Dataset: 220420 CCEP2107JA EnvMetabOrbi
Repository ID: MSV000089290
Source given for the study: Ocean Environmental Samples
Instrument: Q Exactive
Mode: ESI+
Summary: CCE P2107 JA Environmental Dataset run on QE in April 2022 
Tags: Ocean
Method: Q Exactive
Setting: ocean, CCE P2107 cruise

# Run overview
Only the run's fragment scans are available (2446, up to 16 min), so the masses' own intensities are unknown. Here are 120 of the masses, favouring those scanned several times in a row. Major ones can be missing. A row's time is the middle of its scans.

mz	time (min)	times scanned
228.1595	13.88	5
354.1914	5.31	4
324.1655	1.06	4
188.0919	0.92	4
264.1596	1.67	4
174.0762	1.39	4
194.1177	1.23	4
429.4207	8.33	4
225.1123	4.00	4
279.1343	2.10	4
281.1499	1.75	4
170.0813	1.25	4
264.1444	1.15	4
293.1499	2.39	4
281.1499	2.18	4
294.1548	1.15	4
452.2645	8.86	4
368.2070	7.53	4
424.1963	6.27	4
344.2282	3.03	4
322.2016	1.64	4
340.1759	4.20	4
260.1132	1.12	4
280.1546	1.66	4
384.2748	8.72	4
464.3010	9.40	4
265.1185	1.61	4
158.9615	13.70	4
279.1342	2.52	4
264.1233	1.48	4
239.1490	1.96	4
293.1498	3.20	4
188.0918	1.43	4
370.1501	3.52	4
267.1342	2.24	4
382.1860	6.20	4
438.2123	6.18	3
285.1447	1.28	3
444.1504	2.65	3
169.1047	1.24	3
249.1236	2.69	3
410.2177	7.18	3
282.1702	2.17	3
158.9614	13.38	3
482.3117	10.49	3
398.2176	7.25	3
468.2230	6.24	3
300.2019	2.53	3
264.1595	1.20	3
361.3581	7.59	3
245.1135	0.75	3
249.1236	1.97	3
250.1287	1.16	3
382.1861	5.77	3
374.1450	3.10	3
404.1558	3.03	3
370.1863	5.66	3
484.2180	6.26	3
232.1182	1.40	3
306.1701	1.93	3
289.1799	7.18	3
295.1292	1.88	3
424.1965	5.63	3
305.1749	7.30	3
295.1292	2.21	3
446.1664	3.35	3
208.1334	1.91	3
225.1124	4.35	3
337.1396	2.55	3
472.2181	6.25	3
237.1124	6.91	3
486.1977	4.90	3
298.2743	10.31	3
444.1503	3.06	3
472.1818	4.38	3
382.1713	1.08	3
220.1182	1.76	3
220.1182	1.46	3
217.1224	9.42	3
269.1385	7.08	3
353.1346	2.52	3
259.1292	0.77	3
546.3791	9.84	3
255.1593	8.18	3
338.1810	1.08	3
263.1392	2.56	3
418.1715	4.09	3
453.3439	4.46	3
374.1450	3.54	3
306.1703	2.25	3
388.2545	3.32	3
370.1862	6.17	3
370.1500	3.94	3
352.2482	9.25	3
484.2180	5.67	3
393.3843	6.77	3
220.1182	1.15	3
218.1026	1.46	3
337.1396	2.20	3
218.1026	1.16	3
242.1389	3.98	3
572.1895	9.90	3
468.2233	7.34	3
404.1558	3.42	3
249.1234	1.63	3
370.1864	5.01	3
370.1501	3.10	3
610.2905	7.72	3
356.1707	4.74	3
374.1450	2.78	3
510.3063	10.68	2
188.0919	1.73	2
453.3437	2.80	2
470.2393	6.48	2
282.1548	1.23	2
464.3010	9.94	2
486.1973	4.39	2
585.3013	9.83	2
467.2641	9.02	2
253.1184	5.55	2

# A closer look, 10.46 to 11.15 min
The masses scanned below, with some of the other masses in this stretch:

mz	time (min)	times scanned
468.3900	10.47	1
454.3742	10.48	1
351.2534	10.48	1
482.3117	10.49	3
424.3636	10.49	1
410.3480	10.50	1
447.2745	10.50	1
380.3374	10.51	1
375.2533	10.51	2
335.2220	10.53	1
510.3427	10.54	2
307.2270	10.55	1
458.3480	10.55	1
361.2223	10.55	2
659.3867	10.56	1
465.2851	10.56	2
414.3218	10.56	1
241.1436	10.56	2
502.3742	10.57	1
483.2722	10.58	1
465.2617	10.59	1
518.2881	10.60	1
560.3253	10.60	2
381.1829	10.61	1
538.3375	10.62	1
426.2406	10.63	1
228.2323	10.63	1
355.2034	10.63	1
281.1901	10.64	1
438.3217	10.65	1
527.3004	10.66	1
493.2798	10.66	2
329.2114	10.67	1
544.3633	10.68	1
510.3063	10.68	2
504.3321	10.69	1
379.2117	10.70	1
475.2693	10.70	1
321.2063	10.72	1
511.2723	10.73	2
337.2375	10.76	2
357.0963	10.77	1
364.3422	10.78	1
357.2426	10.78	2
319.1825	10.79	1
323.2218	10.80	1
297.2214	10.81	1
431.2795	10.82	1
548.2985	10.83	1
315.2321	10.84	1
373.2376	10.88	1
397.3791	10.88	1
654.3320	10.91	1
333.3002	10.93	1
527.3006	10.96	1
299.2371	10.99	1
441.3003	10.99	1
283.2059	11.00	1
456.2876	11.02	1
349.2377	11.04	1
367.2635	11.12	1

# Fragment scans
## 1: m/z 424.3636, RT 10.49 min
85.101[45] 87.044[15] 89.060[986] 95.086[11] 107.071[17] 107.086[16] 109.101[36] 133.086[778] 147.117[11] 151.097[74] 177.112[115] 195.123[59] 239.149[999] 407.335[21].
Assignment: Assigned product ions: 239.149 C10H23O6+, 195.123 C8H19O5+, 151.097 C6H15O4+. Likely Laureth-5, CCCCCCCCCCCCOCCOCCOCCOCCOCCO or a close isomer (C22H46O6, [M+NH4]+).

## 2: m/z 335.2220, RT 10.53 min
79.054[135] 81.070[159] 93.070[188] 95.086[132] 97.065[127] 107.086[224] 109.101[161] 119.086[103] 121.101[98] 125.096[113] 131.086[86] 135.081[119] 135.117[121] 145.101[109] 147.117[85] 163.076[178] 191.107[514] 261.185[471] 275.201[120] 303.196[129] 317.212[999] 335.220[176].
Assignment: Peaks explained: 317.212 C20H29O3+, 191.107 C12H15O2+, 107.086 C8H11+. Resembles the [M+H-2H2O]+ spectrum of FA 18:2;O3 (m/z 293.2111); the precursor differs by +C2H2O. Ion formula C20H31O4+. Treat the relationship as a lead only.

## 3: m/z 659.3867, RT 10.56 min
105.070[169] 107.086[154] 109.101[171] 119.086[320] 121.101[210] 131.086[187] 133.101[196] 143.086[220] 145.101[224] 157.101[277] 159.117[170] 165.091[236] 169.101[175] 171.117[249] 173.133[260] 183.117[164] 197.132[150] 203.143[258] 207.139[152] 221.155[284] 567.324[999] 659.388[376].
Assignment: By mass alone: 173.133 C13H17+, 171.117 C13H15+, 165.091 C10H13O2+, 157.101 C12H13+, 119.086 C9H11+. Formula: undetermined. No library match.

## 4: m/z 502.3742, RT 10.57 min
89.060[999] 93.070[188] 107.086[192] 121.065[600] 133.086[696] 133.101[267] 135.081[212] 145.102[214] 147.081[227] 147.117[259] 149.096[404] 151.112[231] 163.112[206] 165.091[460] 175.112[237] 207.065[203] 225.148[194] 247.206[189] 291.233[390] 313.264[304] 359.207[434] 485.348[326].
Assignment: Composition C27H52NO7+; not identified further.

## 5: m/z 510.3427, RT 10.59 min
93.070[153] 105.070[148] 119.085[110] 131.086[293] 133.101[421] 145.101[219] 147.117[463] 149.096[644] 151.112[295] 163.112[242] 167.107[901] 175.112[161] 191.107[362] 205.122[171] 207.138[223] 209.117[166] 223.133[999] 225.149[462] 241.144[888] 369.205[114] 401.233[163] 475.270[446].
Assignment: Likely formula C28H44O7 ([M+NH4]+, ion C28H48NO7+).

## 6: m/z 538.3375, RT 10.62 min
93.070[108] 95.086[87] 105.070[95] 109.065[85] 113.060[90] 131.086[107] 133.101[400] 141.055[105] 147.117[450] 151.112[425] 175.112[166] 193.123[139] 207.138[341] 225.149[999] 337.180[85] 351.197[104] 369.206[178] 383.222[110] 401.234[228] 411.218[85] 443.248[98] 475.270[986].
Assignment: Likely formula C29H44O8 ([M+NH4]+, ion C29H48NO8+).

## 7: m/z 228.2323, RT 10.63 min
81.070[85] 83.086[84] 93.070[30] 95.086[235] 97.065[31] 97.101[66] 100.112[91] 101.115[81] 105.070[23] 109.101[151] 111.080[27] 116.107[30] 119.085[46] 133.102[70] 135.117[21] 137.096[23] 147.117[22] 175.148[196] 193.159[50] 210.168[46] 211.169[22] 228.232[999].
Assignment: Likely formula C14H29NO ([M+H]+, ion C14H30NO+).

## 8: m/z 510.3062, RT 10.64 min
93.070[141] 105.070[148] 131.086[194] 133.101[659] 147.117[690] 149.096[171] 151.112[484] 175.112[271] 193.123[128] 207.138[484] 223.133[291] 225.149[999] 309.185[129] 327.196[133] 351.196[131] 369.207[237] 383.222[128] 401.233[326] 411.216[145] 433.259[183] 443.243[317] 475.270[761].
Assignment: Assigned ions: 475.270 C27H39O7+, 225.149 C13H21O3+, 147.117 C11H15+. Likely formula C27H40O8 ([M+NH4]+, ion C27H44NO8+).

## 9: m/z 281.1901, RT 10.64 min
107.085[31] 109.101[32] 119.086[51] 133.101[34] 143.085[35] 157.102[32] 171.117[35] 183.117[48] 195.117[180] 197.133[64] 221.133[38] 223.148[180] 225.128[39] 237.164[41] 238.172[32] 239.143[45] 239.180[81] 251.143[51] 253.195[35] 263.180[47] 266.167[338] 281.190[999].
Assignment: Composition C20H25O+; not identified further.

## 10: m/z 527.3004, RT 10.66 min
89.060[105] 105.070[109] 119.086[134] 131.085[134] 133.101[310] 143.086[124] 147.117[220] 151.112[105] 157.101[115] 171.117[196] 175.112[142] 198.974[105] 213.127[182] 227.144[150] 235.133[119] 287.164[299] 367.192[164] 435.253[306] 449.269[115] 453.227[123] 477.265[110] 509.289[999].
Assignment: Assigned product ions: 509.289 C31H41O6+, 435.253 C28H35O4+. Composition C31H43O7+; not identified further.

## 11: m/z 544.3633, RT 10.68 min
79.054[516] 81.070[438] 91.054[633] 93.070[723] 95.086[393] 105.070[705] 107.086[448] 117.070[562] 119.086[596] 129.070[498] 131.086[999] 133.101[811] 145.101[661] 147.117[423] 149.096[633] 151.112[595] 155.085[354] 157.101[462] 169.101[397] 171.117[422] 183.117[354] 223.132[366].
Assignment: Assigned ions: 149.096 C10H13O+, 145.101 C11H13+, 131.086 C10H11+, 105.070 C8H9+, 93.070 C7H9+, 91.054 C7H7+. Ion formula probably C32H50NO6+.

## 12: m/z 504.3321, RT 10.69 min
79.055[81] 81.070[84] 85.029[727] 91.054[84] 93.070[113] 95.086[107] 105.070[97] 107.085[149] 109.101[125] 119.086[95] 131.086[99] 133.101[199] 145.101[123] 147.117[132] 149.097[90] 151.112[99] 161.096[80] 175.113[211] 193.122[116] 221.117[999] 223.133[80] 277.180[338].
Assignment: Composition C29H46NO6+; not identified further.

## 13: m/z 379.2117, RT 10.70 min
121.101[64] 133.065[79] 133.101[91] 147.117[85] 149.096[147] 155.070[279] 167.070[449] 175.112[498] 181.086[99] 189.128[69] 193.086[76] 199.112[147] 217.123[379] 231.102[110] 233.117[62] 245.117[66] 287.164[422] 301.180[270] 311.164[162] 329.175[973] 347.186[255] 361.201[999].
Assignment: Composition C21H31O6+; not identified further.

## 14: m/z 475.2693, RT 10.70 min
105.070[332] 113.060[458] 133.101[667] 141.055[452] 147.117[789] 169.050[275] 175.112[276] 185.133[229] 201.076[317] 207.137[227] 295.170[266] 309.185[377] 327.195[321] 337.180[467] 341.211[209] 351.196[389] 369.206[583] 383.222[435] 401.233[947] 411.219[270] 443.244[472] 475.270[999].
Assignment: Appears at about the same time as scan 8, and the two masses fit one molecule, C27H40O8, as [M+NH4]+ there and [M+H-H2O]+ here. The ion is then C27H39O7+.

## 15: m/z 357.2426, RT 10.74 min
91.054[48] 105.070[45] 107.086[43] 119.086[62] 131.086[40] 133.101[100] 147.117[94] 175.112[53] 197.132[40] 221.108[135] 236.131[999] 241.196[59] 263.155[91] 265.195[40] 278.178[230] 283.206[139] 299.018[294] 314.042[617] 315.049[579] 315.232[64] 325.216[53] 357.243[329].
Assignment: Composition C23H33O3+; not identified further. This scan alone may not settle the call. Much of the strong signal is not assigned to this ion.

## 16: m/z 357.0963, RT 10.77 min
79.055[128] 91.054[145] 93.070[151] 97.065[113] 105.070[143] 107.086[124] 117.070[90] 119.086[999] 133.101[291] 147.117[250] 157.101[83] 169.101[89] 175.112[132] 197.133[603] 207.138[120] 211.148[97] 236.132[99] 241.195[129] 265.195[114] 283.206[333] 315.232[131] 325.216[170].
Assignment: By mass alone: 147.117 C11H15+, 119.086 C9H11+, 105.070 C8H9+, 93.070 C7H9+, 91.054 C7H7+. Formula: undetermined. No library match.

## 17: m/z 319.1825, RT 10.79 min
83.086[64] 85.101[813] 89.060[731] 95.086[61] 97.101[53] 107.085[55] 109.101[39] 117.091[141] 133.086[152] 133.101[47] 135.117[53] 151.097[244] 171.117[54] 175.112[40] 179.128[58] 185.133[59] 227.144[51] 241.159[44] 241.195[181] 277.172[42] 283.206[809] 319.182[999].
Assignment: Precursor loses HCl to 283.206. By mass alone: 151.097 C6H15O4+, 117.091 C6H13O2+, 89.060 C4H9O2+, 85.101 C6H13+, 83.086 C6H11+. Possible markers: 89.060 (polyethylene glycol unit). Formula: undetermined. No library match.

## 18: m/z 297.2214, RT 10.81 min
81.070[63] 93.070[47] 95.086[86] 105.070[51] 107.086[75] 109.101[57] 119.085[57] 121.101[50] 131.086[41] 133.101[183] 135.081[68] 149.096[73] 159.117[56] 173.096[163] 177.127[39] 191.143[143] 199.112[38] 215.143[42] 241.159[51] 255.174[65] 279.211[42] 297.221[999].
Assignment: Assigned product ions: 191.143 C13H19O+, 173.096 C12H13O+. Composition C21H29O+; not identified further.

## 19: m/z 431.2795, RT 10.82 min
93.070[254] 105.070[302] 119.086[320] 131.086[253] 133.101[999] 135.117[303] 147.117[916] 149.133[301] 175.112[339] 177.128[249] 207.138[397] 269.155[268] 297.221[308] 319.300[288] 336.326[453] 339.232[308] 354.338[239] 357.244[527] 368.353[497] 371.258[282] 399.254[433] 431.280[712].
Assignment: Peaks explained: 399.254 C25H35O4+, 357.244 C23H33O3+, 147.117 C11H15+. Composition C26H39O5+; not identified further.

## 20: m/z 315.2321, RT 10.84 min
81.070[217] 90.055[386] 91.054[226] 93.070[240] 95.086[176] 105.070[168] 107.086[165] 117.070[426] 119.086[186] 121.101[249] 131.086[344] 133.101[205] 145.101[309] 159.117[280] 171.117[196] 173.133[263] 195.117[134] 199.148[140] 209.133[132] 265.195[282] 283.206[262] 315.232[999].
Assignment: Precursor loses CH4O to 283.206. Tentatively the lipid FA 20:5;O methyl ester (C21H32O3, [M+H-H2O]+).

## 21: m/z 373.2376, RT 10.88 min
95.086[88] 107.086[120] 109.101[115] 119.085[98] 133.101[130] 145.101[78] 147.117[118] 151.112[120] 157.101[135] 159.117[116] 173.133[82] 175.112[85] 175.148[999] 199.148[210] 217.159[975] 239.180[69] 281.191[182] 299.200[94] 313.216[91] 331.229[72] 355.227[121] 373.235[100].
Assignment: Peaks explained: 217.159 C15H21O+, 175.148 C13H19+. Composition C23H33O4+; not identified further.

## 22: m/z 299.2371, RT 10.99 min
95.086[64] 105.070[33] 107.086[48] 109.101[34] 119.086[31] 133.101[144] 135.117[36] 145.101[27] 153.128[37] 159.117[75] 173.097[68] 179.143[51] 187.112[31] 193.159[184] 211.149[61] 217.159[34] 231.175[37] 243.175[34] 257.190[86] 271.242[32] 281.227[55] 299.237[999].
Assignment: Composition C21H31O+; not identified further.

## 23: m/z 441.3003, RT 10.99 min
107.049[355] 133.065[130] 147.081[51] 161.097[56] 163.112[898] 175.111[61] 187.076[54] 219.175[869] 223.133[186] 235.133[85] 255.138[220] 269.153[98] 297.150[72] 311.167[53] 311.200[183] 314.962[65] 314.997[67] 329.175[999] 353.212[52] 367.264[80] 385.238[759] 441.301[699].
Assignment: Assigned ions: 385.238 C24H33O4+, 329.175 C20H25O4+, 219.175 C15H23O+, 163.112 C11H15O+. Likely formula C28H40O4 ([M+H]+, ion C28H41O4+).

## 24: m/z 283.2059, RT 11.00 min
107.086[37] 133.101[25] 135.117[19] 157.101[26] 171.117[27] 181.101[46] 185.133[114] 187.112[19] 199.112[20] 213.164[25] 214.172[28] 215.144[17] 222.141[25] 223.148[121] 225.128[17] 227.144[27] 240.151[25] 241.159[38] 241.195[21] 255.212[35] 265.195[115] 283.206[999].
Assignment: Fragments: 265.195 C20H25+, 223.148 C17H19+, 185.133 C14H17+. Composition C20H27O+; not identified further.

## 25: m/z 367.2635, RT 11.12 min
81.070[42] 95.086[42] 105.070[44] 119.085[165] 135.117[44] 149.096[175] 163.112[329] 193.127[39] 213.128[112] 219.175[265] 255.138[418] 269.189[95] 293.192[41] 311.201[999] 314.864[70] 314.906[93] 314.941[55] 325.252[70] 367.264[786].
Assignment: Composition C25H35O2+; not identified further.

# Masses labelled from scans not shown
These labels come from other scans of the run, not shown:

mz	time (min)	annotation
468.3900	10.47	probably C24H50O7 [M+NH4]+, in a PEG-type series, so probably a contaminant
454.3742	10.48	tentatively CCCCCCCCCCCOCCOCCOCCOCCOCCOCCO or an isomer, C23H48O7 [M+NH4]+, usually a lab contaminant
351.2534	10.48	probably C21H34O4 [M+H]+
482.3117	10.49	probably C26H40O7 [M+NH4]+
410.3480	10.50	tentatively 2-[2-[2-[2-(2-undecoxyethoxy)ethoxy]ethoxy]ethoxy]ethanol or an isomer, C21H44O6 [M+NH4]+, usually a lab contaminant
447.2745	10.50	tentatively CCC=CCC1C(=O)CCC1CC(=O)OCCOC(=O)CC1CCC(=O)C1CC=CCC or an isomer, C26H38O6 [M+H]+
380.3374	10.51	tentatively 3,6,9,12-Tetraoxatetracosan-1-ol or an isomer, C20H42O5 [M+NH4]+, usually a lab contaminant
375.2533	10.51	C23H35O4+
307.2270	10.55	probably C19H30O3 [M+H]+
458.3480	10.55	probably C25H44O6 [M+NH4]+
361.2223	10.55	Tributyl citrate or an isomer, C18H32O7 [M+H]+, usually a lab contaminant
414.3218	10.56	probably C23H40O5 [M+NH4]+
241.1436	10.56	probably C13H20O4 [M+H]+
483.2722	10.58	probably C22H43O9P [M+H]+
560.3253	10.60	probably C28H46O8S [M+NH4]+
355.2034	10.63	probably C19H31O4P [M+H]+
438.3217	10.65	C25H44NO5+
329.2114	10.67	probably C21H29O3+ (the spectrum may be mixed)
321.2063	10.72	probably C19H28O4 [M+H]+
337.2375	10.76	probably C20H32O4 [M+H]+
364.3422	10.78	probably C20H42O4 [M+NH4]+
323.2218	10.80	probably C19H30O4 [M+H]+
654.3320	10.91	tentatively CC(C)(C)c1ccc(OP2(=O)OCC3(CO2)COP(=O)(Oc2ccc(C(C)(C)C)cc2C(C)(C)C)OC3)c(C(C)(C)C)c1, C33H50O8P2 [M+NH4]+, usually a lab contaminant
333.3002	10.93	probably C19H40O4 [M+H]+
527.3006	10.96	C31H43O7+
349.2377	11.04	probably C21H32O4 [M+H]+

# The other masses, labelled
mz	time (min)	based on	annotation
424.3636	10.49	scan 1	likely Laureth-5 or an isomer, C22H46O6 [M+NH4]+, usually a lab contaminant
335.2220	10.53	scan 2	C20H31O4+
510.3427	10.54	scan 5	probably C28H44O7 [M+NH4]+
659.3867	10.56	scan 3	unassigned
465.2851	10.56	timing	probably [M+H]+ of the molecule that gives 482.3117 (C26H40O7)
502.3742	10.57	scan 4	C27H52NO7+
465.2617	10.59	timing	probably [M+H-H2O]+ of the molecule that gives 483.2722 (C22H43O9P)
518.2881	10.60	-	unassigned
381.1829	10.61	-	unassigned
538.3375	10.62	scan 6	probably C29H44O8 [M+NH4]+
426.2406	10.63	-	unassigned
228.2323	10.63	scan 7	probably C14H29NO [M+H]+
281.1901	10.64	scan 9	C20H25O+
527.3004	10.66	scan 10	C31H43O7+
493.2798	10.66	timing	probably [M+H]+ of the molecule that gives 510.3063 (C27H40O8)
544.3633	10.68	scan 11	tentatively C32H50NO6+
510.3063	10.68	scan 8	probably C27H40O8 [M+NH4]+
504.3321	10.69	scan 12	C29H46NO6+
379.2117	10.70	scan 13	C21H31O6+
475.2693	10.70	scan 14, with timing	probably [M+H-H2O]+ of the molecule that gives 510.3063 (C27H40O8)
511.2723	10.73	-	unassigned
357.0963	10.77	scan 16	unassigned
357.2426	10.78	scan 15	probably C23H33O3+ (the spectrum may be mixed)
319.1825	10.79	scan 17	unassigned
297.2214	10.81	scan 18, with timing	probably [M+H-2H2O]+ of the molecule that gives 315.2321 (tentatively FA 20:5;O methyl ester)
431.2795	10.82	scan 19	C26H39O5+
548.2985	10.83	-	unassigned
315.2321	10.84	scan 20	tentatively FA 20:5;O methyl ester, C21H32O3 [M+H-H2O]+
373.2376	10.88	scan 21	C23H33O4+
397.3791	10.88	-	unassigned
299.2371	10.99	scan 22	C21H31O+
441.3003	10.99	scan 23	probably C28H40O4 [M+H]+
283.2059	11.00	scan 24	C20H27O+
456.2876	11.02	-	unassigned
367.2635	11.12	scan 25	C25H35O2+

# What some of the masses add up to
- At 10.49 min, 2 masses probably come from one molecule, C26H40O7: 482.3117 [M+NH4]+ and 465.2851 [M+H]+.
- At 10.58 min, 2 masses probably come from one molecule, C22H43O9P: 483.2722 [M+H]+ and 465.2617 [M+H-H2O]+.
- At 10.68 min, 3 masses probably come from one molecule, C27H40O8: 510.3063 [M+NH4]+, 493.2798 [M+H]+ and 475.2693 [M+H-H2O]+.
- At 10.84 min, 2 masses probably come from one molecule, tentatively FA 20:5;O methyl ester (C21H32O3): 315.2321 [M+H-H2O]+ and 297.2214 [M+H-2H2O]+.